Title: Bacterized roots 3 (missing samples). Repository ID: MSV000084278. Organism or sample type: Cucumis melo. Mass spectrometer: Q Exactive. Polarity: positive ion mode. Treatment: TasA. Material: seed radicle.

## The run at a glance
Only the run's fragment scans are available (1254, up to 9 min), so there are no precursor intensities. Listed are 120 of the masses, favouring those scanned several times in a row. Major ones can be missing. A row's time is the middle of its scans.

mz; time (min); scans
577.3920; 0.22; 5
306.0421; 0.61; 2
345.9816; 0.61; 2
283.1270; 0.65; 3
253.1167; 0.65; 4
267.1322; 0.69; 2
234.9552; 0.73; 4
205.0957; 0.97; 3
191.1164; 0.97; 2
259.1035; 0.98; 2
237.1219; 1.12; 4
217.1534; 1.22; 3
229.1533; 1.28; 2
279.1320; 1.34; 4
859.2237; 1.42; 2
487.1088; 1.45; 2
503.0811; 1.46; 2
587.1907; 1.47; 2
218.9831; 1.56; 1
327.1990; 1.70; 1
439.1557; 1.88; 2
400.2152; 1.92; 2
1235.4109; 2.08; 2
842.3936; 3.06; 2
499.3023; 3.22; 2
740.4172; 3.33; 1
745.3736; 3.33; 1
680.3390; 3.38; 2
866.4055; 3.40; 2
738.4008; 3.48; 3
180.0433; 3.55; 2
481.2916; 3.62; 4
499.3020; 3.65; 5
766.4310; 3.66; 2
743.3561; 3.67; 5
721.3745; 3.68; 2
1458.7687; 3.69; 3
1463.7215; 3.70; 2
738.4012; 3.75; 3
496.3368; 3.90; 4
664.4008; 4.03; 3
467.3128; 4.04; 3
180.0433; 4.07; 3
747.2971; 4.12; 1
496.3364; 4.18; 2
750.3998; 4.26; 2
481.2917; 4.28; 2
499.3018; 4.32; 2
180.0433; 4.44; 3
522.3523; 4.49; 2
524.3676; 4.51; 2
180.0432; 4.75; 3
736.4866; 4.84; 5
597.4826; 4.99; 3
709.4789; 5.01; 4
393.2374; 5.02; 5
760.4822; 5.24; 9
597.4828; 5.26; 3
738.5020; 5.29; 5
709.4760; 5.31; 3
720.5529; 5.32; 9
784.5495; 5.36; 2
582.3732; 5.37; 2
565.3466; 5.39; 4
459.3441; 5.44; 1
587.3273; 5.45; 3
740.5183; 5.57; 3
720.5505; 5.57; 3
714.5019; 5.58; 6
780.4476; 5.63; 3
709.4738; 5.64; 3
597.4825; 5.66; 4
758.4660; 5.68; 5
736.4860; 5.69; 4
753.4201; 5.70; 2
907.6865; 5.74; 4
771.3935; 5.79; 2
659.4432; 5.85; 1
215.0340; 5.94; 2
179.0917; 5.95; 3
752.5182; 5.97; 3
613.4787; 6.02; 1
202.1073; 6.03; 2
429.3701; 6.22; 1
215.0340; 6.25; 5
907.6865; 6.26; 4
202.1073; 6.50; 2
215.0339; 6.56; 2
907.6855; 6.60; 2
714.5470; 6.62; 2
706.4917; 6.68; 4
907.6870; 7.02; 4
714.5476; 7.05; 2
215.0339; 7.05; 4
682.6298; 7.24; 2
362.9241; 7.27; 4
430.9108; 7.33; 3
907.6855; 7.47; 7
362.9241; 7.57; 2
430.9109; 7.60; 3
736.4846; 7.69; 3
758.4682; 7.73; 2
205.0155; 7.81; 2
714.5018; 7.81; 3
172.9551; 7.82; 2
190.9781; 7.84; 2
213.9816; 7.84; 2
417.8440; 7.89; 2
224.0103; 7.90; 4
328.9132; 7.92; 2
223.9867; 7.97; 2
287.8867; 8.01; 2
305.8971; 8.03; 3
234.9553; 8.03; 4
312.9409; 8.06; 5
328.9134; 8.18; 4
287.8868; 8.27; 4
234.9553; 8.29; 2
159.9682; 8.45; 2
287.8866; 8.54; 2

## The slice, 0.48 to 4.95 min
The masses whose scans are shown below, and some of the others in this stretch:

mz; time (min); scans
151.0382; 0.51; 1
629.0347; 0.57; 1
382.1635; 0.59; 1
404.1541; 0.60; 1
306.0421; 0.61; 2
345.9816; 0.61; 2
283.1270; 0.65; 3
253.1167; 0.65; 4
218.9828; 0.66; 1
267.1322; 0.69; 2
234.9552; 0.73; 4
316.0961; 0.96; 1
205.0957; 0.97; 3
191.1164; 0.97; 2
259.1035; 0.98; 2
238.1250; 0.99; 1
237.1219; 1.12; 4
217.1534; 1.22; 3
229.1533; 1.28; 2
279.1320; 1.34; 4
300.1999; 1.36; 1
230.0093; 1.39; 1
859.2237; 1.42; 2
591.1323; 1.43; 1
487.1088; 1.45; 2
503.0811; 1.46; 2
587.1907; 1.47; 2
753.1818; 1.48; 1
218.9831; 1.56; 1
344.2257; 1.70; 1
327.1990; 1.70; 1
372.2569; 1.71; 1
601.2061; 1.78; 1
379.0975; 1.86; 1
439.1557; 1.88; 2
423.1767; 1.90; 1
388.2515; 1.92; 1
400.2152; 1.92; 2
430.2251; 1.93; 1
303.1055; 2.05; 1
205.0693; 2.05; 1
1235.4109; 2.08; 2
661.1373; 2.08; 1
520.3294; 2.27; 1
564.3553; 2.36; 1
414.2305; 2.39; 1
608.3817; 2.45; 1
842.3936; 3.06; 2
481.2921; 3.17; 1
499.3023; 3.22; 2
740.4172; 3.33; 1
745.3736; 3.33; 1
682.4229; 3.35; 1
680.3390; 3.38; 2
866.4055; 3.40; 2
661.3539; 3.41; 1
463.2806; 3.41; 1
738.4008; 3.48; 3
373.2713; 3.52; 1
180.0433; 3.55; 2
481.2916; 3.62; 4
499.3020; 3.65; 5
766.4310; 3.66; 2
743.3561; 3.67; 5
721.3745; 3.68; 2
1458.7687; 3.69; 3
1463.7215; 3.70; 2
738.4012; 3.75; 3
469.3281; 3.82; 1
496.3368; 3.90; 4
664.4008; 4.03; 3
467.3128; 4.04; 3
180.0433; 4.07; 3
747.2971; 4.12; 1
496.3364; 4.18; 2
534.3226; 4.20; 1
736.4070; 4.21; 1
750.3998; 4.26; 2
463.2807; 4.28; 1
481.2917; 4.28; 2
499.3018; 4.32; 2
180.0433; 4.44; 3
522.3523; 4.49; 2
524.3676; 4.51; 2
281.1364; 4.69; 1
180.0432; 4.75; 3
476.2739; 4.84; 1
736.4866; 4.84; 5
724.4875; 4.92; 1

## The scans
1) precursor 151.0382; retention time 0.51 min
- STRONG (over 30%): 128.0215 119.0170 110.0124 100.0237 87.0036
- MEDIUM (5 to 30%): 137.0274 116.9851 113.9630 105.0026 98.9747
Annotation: No annotation.

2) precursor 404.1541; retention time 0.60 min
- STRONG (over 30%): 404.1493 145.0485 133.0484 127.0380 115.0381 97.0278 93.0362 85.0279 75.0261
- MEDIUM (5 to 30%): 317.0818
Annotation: Small ions: 145.0485 C6H9O4+, 127.0380 C6H7O3+, 115.0381 C5H7O3+, 97.0278 C5H5O2+, 85.0279 C4H5O2+.

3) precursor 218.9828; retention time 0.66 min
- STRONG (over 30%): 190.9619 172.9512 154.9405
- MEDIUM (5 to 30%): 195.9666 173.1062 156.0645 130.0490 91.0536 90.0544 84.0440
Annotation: Reads as inorganic or metal-containing ion.

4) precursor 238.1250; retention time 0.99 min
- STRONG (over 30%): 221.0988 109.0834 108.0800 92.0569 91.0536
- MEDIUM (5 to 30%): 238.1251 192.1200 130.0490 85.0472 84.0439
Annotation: Likely formula C12H16N2O3 ([M+H]+, ion C12H17N2O3+). Likely class: Carboxylic acids and derivatives. What was isolated is the M+1 isotope of that ion.

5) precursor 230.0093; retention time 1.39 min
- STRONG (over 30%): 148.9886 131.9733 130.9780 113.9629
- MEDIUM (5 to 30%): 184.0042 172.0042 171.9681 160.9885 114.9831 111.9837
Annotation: Precursor loses CH2O2 to 184.0042.

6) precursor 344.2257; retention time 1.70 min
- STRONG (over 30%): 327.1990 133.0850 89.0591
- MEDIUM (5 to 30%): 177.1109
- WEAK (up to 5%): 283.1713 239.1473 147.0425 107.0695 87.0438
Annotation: C14H30O8, seen as [M+NH4]+; assigned to heptaethylene glycol, OCCOCCOCCOCCOCCOCCOCCO.
Candidates for C14H30O8 [M+NH4]+, with the chance of each:
heptaethylene glycol, OCCOCCOCCOCCOCCOCCOCCO, p=0.96
other, p=0.04
Assigned peaks:
89.0591 = C4H9O2+ (piece *CCOCCO)
133.0850 = C6H13O3+ (piece *CCOCCOCCO)
177.1109 = C8H17O4+ (piece *CCOCCOCCOCCO)
327.1990 = C14H31O8+ loss of NH3

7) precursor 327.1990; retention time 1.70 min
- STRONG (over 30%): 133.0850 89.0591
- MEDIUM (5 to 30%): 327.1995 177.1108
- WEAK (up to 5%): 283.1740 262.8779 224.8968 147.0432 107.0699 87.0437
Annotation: Elutes with scan 6, and the two masses fit one molecule, C14H30O8, as [M+NH4]+ there and [M+H]+ here. So this ion is probably C14H31O8+.
Assigned peaks:
89.0591 = C4H9O2+
133.0850 = C6H13O3+
177.1108 = C8H17O4+
327.1995 = C14H31O8+ precursor

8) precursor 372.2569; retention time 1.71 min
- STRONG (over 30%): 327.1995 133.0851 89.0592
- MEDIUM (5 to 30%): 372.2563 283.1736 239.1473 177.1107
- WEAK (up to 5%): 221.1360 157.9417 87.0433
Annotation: Likely formula C16H34O8 ([M+NH4]+, ion C16H38NO8+). Likely class: Organooxygen compounds.
Candidates for C16H34O8 [M+NH4]+, with the chance of each:
CCOCCOCCOCCOCCOCCOCCOCCO, p=0.20
other, p=0.80
Assigned peaks:
89.0592 = C4H9O2+
133.0851 = C6H13O3+
177.1107 = C8H17O4+
239.1473 = C10H23O6+
283.1736 = C12H27O7+ loss of C4H11NO
327.1995 = C14H31O8+ loss of C2H7N
372.2563 = C16H38NO8+ precursor

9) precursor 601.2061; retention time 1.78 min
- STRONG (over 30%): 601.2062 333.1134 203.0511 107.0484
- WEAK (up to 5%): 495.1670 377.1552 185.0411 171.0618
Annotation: Likely formula C25H38O15 ([M+Na]+, ion C25H38NaO15+). Likely class: Organooxygen compounds.
Candidates for C25H38O15 [M+Na]+, with the chance of each:
CCC(C)(OC1OC(CO)C(O)C(O)C1O)C(O)C(=O)OCc1ccc(OC2OC(CO)C(O)C(O)C2O)cc1 (in silico), p=0.11
CCC(C)(O)C(OC1OC(CO)C(O)C(O)C1O)C(=O)OCc1ccc(OC2OC(CO)C(O)C(O)C2O)cc1 (in silico), p=0.03
other, p=0.86
Assigned peaks:
107.0484 = C7H7O+
203.0511 = C6H12NaO6+
333.1134 = C12H22NaO9+
601.2062 = C25H38NaO15+ precursor

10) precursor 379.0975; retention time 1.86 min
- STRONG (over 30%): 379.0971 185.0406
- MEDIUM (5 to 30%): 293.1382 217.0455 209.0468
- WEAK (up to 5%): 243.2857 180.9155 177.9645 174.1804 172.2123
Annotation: Likely formula C16H20O9 ([M+Na]+, ion C16H20NaO9+).
Candidates for C16H20O9 [M+Na]+, with the chance of each:
Feruloyl Hexoside, COc1cc(C=CC(=O)OC2OC(CO)C(O)C(O)C2O)ccc1O, p=0.07
COc1cc(C=CC(=O)O)ccc1OC1OC(CO)C(O)C(O)C1O, p=0.03
other, p=0.90
Assigned peaks:
185.0406 = C6H10NaO5+
217.0455 = C10H10NaO4+
379.0971 = C16H20NaO9+ precursor

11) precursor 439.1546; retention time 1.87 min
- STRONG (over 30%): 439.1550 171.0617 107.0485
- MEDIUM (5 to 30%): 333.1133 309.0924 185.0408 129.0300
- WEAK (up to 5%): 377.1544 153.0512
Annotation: Composition C19H28NaO10+; not identified further. Likely class: Organooxygen compounds.
Assigned peaks:
107.0485 = C7H7O+
129.0300 = C7H6NaO+
171.0617 = C6H12NaO4+
185.0408 = C6H10NaO5+
309.0924 = C13H18NaO7+
333.1133 = C12H22NaO9+
439.1550 = C19H28NaO10+ precursor

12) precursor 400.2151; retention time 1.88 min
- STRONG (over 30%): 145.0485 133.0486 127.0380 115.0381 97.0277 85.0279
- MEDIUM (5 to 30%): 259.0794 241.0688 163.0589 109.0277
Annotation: Likely formula C16H30O10 ([M+NH4]+, ion C16H34NO10+). Likely class: Fatty Acyls.
Candidates for C16H30O10 [M+NH4]+, with the chance of each:
CC(C)CCOC1OC(COC2OCC(O)C(O)C2O)C(O)C(O)C1O, p=0.13
CCCCCOC1OC(COC2OCC(O)C(O)C2O)C(O)C(O)C1O (in silico), p=0.07
other, p=0.80
Assigned peaks:
85.0279 = C4H5O2+
97.0277 = C5H5O2+
109.0277 = C6H5O2+
115.0381 = C5H7O3+
127.0380 = C6H7O3+
133.0486 = C5H9O4+
145.0485 = C6H9O4+
163.0589 = C6H11O5+

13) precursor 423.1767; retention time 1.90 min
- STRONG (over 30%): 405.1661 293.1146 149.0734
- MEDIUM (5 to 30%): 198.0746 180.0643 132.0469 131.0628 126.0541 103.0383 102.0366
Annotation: Likely formula C17H30N2O8S ([M+H]+, ion C17H31N2O8S+).
Candidates for C17H30N2O8S [M+H]+, with the chance of each:
CC(C)(CO)C(O)C(=O)NCCC(=O)NCCSC(=O)CC(O)CCC(=O)O, p=0.11
CC(O)(CC(=O)O)CC(=O)SCCNC(=O)CCNC(=O)C(O)C(C)(C)CO (in silico), p=0.05
other, p=0.84
Assigned peaks:
102.0366 = C4H8NS+
103.0383 = C4H7O3+
126.0541 = C6H8NO2+
131.0628 = C5H11N2S+
132.0469 = C5H10NOS+
149.0734 = C5H13N2OS+
180.0643 = C9H10NO3+
198.0746 = C9H12NO4+
293.1146 = C11H21N2O5S+
405.1661 = C17H29N2O7S+ loss of H2O

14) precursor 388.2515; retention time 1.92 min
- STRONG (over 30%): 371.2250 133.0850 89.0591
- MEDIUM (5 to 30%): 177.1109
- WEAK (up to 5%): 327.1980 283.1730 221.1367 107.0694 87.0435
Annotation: C16H34O9, seen as [M+NH4]+; assigned to Octaethylene glycol, OCCOCCOCCOCCOCCOCCOCCOCCO. Likely class: Organooxygen compounds.
Candidates for C16H34O9 [M+NH4]+, with the chance of each:
Octaethylene glycol, OCCOCCOCCOCCOCCOCCOCCOCCO, p=0.91
other, p=0.09
Assigned peaks:
89.0591 = C4H9O2+ (piece *CCOCCO)
133.0850 = C6H13O3+ (piece *CCOCCOCCO)
177.1109 = C8H17O4+ (piece *CCOCCOCCOCCO)
371.2250 = C16H35O9+ loss of NH3

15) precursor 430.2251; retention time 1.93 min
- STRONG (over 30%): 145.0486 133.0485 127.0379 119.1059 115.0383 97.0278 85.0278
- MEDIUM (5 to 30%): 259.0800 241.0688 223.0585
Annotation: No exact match. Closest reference: 3-Hexenylvicianoside, CCC=CCCOC1OC(COC2OCC(O)C(O)C2O)C(O)C(O)C1O ([M+NH4]+ 412.2177), shifted by +18.0106 (+H2O). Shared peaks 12, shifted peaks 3. Ion formula C17H36NO11+. The formula is firmer than the structure.
Assigned peaks:
85.0278 = C4H5O2+
97.0278 = C5H5O2+
115.0383 = C5H7O3+
119.1059 = C6H15O2+
127.0379 = C6H7O3+
133.0485 = C5H9O4+
145.0486 = C6H9O4+
223.0585 = C11H11O5+

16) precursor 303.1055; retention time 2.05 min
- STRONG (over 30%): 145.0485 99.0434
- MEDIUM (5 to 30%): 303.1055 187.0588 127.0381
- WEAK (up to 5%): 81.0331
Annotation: Composition C13H19O8+; not identified further.
Assigned peaks:
99.0434 = C5H7O2+
127.0381 = C6H7O3+
145.0485 = C6H9O4+
187.0588 = C8H11O5+
303.1055 = C13H19O8+ precursor

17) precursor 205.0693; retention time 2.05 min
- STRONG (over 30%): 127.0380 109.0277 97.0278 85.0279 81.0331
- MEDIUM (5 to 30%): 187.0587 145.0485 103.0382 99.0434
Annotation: Composition C8H13O6+; not identified further.
Assigned peaks:
81.0331 = C5H5O+
85.0279 = C4H5O2+
97.0278 = C5H5O2+
99.0434 = C5H7O2+
103.0382 = C4H7O3+
109.0277 = C6H5O2+
127.0380 = C6H7O3+ loss of C2H6O3
145.0485 = C6H9O4+ loss of C2H4O2
187.0587 = C8H11O5+ loss of H2O

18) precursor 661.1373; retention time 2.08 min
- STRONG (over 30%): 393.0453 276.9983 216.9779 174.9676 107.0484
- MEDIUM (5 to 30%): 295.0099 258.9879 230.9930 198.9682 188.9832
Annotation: Small ions: 107.0484 C7H7O+. Formula candidates: C25H36NaO15P2+ 0.09.

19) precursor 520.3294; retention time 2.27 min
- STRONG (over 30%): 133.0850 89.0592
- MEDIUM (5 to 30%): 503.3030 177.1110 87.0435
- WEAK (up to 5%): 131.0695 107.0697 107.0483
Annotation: Neutral formula C22H46O12 ([M+NH4]+); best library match undecaethylene glycol, SMILES O(CCOCCOCCO)CCOCCOCCOCCOCCOCCOCCOCCO. Compound class: Organic oxygen compounds / Organooxygen compounds.
Assigned peaks:
87.0435 = C4H7O2+
89.0592 = C4H9O2+ (piece *CCOCCO)
131.0695 = C6H11O3+
133.0850 = C6H13O3+ (piece *CCOCCOCCO)
177.1110 = C8H17O4+ (piece *CCOCCOCCOCCO)
503.3030 = C22H47O12+ loss of NH3

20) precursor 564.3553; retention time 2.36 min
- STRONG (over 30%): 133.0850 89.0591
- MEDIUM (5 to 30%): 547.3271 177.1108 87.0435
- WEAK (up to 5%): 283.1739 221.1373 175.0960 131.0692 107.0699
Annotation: [M+NH4]+ of dodecaethylene glycol (C24H50O13); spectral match. C(COCCOCCOCCOCCOCCOCCOCCO)OCCOCCOCCOCCO.
Assigned peaks:
87.0435 = C4H7O2+
89.0591 = C4H9O2+ (piece *CCOCCO)
131.0692 = C6H11O3+
133.0850 = C6H13O3+ (piece *CCOCCOCCO)
175.0960 = C8H15O4+
177.1108 = C8H17O4+ (piece *CCOCCOCCOCCO)
221.1373 = C10H21O5+ (piece *CCOCCOCCOCCOCCO)

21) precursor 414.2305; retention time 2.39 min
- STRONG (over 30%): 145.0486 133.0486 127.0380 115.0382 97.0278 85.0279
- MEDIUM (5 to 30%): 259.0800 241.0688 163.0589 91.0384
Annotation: Likely formula C17H32O10 ([M+NH4]+, ion C17H36NO10+). Likely class: Fatty Acyls.
Candidates for C17H32O10 [M+NH4]+, with the chance of each:
hexyl 6-O-pentopyranosylhexopyranoside, CCCCCCOC1OC(COC2OCC(O)C(O)C2O)C(O)C(O)C1O, p=0.42
1-Hexanol arabinosylglucoside, CCCCCCOC1OC(COC2OC(CO)C(O)C2O)C(O)C(O)C1O, p=0.09
other, p=0.49
Assigned peaks:
85.0279 = C4H5O2+
91.0384 = C3H7O3+
97.0278 = C5H5O2+
115.0382 = C5H7O3+
127.0380 = C6H7O3+
133.0486 = C5H9O4+
145.0486 = C6H9O4+
163.0589 = C6H11O5+

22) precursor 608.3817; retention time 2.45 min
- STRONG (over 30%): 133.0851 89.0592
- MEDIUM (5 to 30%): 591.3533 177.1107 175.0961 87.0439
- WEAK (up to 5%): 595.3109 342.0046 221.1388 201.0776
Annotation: Level 3: C26H54O14 | [M+NH4]+ | HO-PEG13-OH or isomer | OCCOCCOCCOCCOCCOCCOCCOCCOCCOCCOCCOCCOCCO.
Assigned peaks:
87.0439 = C4H7O2+
89.0592 = C4H9O2+
133.0851 = C6H13O3+
177.1107 = C8H17O4+
591.3533 = C26H55O14+ loss of NH3

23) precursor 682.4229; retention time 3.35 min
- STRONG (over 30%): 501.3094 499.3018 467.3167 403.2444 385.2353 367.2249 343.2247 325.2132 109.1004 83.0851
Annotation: Small ions: 109.1004 C8H13+, 83.0851 C6H11+.

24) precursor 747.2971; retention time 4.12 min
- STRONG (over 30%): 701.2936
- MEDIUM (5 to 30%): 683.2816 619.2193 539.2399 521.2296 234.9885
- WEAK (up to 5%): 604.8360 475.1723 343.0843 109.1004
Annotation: Precursor loses CH2O2 to 701.2936, CH2O2 + H2O to 683.2816. Formula candidates: C42H43N4O9+ 0.34.

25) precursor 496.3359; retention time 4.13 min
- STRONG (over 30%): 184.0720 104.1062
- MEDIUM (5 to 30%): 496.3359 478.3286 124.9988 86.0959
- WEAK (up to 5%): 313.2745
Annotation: [M+H]+ of LPC 16:0, C24H50NO7P (rule-based lipid annotation).
Assigned peaks:
86.0959 = C5H12N+
104.1062 = C5H14NO+
124.9988 = C2H6O4P+
184.0720 = C5H15NO4P+
496.3359 = C24H51NO7P+ precursor

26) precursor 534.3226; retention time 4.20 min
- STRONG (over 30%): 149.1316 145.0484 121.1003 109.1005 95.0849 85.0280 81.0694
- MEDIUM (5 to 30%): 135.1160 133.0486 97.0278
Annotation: Likely formula C26H44O10 ([M+NH4]+, ion C26H48NO10+). Likely class: Prenol lipids.
Candidates for C26H44O10 [M+NH4]+, with the chance of each:
CC1CCC(C(C)(C)OC2OC(COC3OCC(O)C(O)C3O)C(O)C(O)C2O)CC2=C1CCC2C, p=0.08
C=CC(C)(CCC=C(C)CCC=C(C)C)OC1OC(COC2OCC(O)C(O)C2O)C(O)C(O)C1O (in silico), p=0.04
other, p=0.88
Assigned peaks:
81.0694 = C6H9+
85.0280 = C4H5O2+
95.0849 = C7H11+
97.0278 = C5H5O2+
109.1005 = C8H13+
121.1003 = C9H13+
133.0486 = C5H9O4+
135.1160 = C10H15+
145.0484 = C6H9O4+
149.1316 = C11H17+

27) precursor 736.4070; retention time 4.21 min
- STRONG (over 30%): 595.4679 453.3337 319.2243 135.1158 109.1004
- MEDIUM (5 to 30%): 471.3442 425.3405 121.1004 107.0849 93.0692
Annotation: Small ions: 135.1158 C10H15+, 121.1004 C9H13+, 109.1004 C8H13+, 107.0849 C8H11+, 93.0692 C7H9+.

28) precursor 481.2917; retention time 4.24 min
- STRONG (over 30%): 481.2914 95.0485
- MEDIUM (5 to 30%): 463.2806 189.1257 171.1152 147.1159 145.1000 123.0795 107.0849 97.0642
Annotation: Composition C30H41O5+; not identified further.
Assigned peaks:
95.0485 = C6H7O+
97.0642 = C6H9O+
107.0849 = C8H11+
123.0795 = C8H11O+
145.1000 = C11H13+
147.1159 = C11H15+
171.1152 = C13H15+
189.1257 = C13H17O+
463.2806 = C30H39O4+ loss of H2O
481.2914 = C30H41O5+ precursor

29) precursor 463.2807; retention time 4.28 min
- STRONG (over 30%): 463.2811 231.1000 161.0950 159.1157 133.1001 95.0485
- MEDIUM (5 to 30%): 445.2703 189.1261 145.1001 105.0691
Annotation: Composition C30H39O4+; not identified further.
Assigned peaks:
95.0485 = C6H7O+
105.0691 = C8H9+
133.1001 = C10H13+
145.1001 = C11H13+
159.1157 = C12H15+
161.0950 = C11H13O+
189.1261 = C13H17O+
231.1000 = C14H15O3+
445.2703 = C30H37O3+ loss of H2O
463.2811 = C30H39O4+ precursor

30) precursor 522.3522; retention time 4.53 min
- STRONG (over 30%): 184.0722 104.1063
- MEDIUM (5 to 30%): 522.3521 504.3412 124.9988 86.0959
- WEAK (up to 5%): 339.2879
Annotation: LPC 18:1, C26H52NO7P, [M+H]+; lysophosphatidylcholine by its class-specific fragments.
Assigned peaks:
86.0959 = C5H12N+
104.1063 = C5H14NO+
124.9988 = C2H6O4P+
184.0722 = C5H15NO4P+
504.3412 = C26H51NO6P+ loss of H2O
522.3521 = C26H53NO7P+ precursor

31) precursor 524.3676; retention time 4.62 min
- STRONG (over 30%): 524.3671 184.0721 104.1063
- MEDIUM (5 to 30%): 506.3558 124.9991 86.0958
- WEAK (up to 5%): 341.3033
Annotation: [M+H]+ of LPC 18:0, C26H54NO7P (rule-based lipid annotation).
Assigned peaks:
86.0958 = C5H12N+
104.1063 = C5H14NO+
124.9991 = C2H6O4P+
184.0721 = C5H15NO4P+
506.3558 = C26H53NO6P+ loss of H2O
524.3671 = C26H55NO7P+ precursor

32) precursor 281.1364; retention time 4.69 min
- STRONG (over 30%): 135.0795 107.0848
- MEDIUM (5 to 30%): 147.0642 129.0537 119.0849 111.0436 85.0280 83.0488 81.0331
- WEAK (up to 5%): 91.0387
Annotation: Composition C15H21O5+; not identified further.
Candidates for C15H22O6 [M+H-H2O]+, with the chance of each:
Cc1ccc(C2OC(CO)C(O)C(C(O)CO)O2)cc1C, p=0.09
Cc1ccc(C2OCC(O)C(C(O)C(O)CO)O2)c(C)c1, p=0.05
other, p=0.86
Assigned peaks:
81.0331 = C5H5O+
83.0488 = C5H7O+
85.0280 = C4H5O2+
91.0387 = C3H7O3+
107.0848 = C8H11+
111.0436 = C6H7O2+
119.0849 = C9H11+
129.0537 = C6H9O3+
135.0795 = C9H11O+
147.0642 = C6H11O4+

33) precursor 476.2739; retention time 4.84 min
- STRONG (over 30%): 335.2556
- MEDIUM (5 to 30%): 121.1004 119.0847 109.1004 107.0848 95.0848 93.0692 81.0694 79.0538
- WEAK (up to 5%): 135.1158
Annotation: lysophosphatidylethanolamine; LPE 18:3; C23H42NO7P; [M+H]+. The chain is known only by its carbons and double bonds.
Assigned peaks:
79.0538 = C6H7+
81.0694 = C6H9+
93.0692 = C7H9+
95.0848 = C7H11+
107.0848 = C8H11+
109.1004 = C8H13+
119.0847 = C9H11+
121.1004 = C9H13+
335.2556 = C21H35O3+

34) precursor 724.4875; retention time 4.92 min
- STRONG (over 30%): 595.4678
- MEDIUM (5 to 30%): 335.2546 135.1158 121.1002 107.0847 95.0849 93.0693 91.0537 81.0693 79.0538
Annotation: Tentative composition C40H71NO8P+.
Assigned peaks:
79.0538 = C6H7+
81.0693 = C6H9+
91.0537 = C7H7+
93.0693 = C7H9+
95.0849 = C7H11+
107.0847 = C8H11+
121.1002 = C9H13+
135.1158 = C10H15+
335.2546 = C21H35O3+

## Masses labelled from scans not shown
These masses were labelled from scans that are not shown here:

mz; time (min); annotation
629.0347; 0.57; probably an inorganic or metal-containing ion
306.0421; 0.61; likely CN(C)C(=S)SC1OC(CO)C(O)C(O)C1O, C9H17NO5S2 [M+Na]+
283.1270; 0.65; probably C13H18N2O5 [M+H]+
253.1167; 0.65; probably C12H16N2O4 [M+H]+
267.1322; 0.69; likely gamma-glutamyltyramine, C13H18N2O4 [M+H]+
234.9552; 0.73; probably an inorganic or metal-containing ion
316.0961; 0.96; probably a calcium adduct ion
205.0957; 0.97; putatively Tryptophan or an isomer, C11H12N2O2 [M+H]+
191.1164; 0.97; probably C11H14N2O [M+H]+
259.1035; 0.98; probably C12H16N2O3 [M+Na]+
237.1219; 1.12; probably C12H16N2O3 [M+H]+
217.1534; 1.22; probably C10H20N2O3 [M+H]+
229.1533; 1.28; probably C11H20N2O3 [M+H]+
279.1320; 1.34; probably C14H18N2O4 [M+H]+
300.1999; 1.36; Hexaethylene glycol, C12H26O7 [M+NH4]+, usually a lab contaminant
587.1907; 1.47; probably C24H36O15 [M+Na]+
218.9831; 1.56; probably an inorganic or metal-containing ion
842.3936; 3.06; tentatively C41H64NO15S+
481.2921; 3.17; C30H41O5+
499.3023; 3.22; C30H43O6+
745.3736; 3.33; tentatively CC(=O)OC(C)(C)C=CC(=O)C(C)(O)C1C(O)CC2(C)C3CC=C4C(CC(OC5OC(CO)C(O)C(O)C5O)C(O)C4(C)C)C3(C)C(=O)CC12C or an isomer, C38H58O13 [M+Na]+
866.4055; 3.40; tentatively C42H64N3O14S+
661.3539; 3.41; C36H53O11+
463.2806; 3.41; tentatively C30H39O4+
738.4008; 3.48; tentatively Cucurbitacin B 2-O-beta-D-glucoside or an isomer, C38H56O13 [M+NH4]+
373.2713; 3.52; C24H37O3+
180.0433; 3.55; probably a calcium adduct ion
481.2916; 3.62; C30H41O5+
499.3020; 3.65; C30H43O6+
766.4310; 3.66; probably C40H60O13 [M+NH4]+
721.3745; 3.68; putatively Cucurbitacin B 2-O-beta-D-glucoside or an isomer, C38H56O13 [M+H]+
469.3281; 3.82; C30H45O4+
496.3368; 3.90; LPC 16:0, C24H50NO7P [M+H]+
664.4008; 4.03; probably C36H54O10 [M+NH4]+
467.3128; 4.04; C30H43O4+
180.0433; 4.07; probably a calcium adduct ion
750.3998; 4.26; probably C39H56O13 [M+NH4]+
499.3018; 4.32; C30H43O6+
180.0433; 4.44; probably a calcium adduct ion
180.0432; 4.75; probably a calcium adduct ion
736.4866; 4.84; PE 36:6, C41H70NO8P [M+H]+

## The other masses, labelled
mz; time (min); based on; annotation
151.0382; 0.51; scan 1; no label
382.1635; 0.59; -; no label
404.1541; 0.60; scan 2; no label
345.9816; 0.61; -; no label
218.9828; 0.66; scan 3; probably an inorganic or metal-containing ion
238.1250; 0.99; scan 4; perhaps an isotope peak of C12H17N2O3+
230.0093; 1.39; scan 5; no label
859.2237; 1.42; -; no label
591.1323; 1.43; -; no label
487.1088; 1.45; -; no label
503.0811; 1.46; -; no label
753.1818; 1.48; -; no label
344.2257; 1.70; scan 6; heptaethylene glycol, C14H30O8 [M+NH4]+, usually a lab contaminant
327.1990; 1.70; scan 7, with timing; probably [M+H]+ of the molecule that gives 344.2257 (heptaethylene glycol), usually a lab contaminant
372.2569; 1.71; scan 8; probably C16H34O8 [M+NH4]+
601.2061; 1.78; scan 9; probably C25H38O15 [M+Na]+
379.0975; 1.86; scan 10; probably C16H20O9 [M+Na]+
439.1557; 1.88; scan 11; C19H28NaO10+
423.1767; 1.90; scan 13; probably C17H30N2O8S [M+H]+
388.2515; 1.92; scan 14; Octaethylene glycol, C16H34O9 [M+NH4]+, usually a lab contaminant
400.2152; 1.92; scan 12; probably C16H30O10 [M+NH4]+
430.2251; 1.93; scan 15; C17H36NO11+
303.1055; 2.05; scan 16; C13H19O8+
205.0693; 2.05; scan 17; C8H13O6+
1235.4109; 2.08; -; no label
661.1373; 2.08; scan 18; no label
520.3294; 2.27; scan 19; putatively undecaethylene glycol, C22H46O12 [M+NH4]+, usually a lab contaminant
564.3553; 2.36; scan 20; putatively dodecaethylene glycol, C24H50O13 [M+NH4]+, usually a lab contaminant
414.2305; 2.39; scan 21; probably C17H32O10 [M+NH4]+
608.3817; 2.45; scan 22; tentatively HO-PEG13-OH or an isomer, C26H54O14 [M+NH4]+, usually a lab contaminant
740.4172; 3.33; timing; probably [M+NH4]+ of the molecule that gives 745.3736 (C38H58O13)
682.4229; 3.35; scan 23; no label
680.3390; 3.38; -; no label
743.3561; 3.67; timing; probably [M+Na]+ of the molecule that gives 721.3745 (putatively Cucurbitacin B 2-O-beta-D-glucoside or an isomer)
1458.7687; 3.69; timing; probably [2M+NH4]+ of the molecule that gives 721.3745 (putatively Cucurbitacin B 2-O-beta-D-glucoside or an isomer)
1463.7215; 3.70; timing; probably [2M+Na]+ of the molecule that gives 721.3745 (putatively Cucurbitacin B 2-O-beta-D-glucoside or an isomer)
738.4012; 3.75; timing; probably [M+NH4]+ of the molecule that gives 721.3745 (putatively Cucurbitacin B 2-O-beta-D-glucoside or an isomer)
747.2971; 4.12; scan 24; no label
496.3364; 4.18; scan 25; LPC 16:0, C24H50NO7P [M+H]+
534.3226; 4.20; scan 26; probably C26H44O10 [M+NH4]+
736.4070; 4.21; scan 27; no label
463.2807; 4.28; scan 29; C30H39O4+
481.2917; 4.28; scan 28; C30H41O5+
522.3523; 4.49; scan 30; LPC 18:1, C26H52NO7P [M+H]+
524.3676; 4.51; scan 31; LPC 18:0, C26H54NO7P [M+H]+
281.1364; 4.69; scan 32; C15H21O5+
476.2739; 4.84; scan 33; LPE 18:3, C23H42NO7P [M+H]+
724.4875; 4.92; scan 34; tentatively C40H71NO8P+

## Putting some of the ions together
- At 1.70 min, 2 masses probably come from one molecule, heptaethylene glycol (C14H30O8), usually a lab contaminant: 344.2257 [M+NH4]+ and 327.1990 [M+H]+.
- At 3.33 min, 2 masses probably come from one molecule, tentatively CC(=O)OC(C)(C)C=CC(=O)C(C)(O)C1C(O)CC2(C)C3CC=C4C(CC(OC5OC(CO)C(O)C(O)C5O)C(O)C4(C)C)C3(C)C(=O)CC12C or an isomer (C38H58O13): 745.3736 [M+Na]+ and 740.4172 [M+NH4]+.
- At 3.68 min, 5 masses probably come from one molecule, putatively Cucurbitacin B 2-O-beta-D-glucoside or an isomer (C38H56O13): 721.3745 [M+H]+, 743.3561 [M+Na]+, 738.4012 [M+NH4]+, 1463.7215 [2M+Na]+ and 1458.7687 [2M+NH4]+.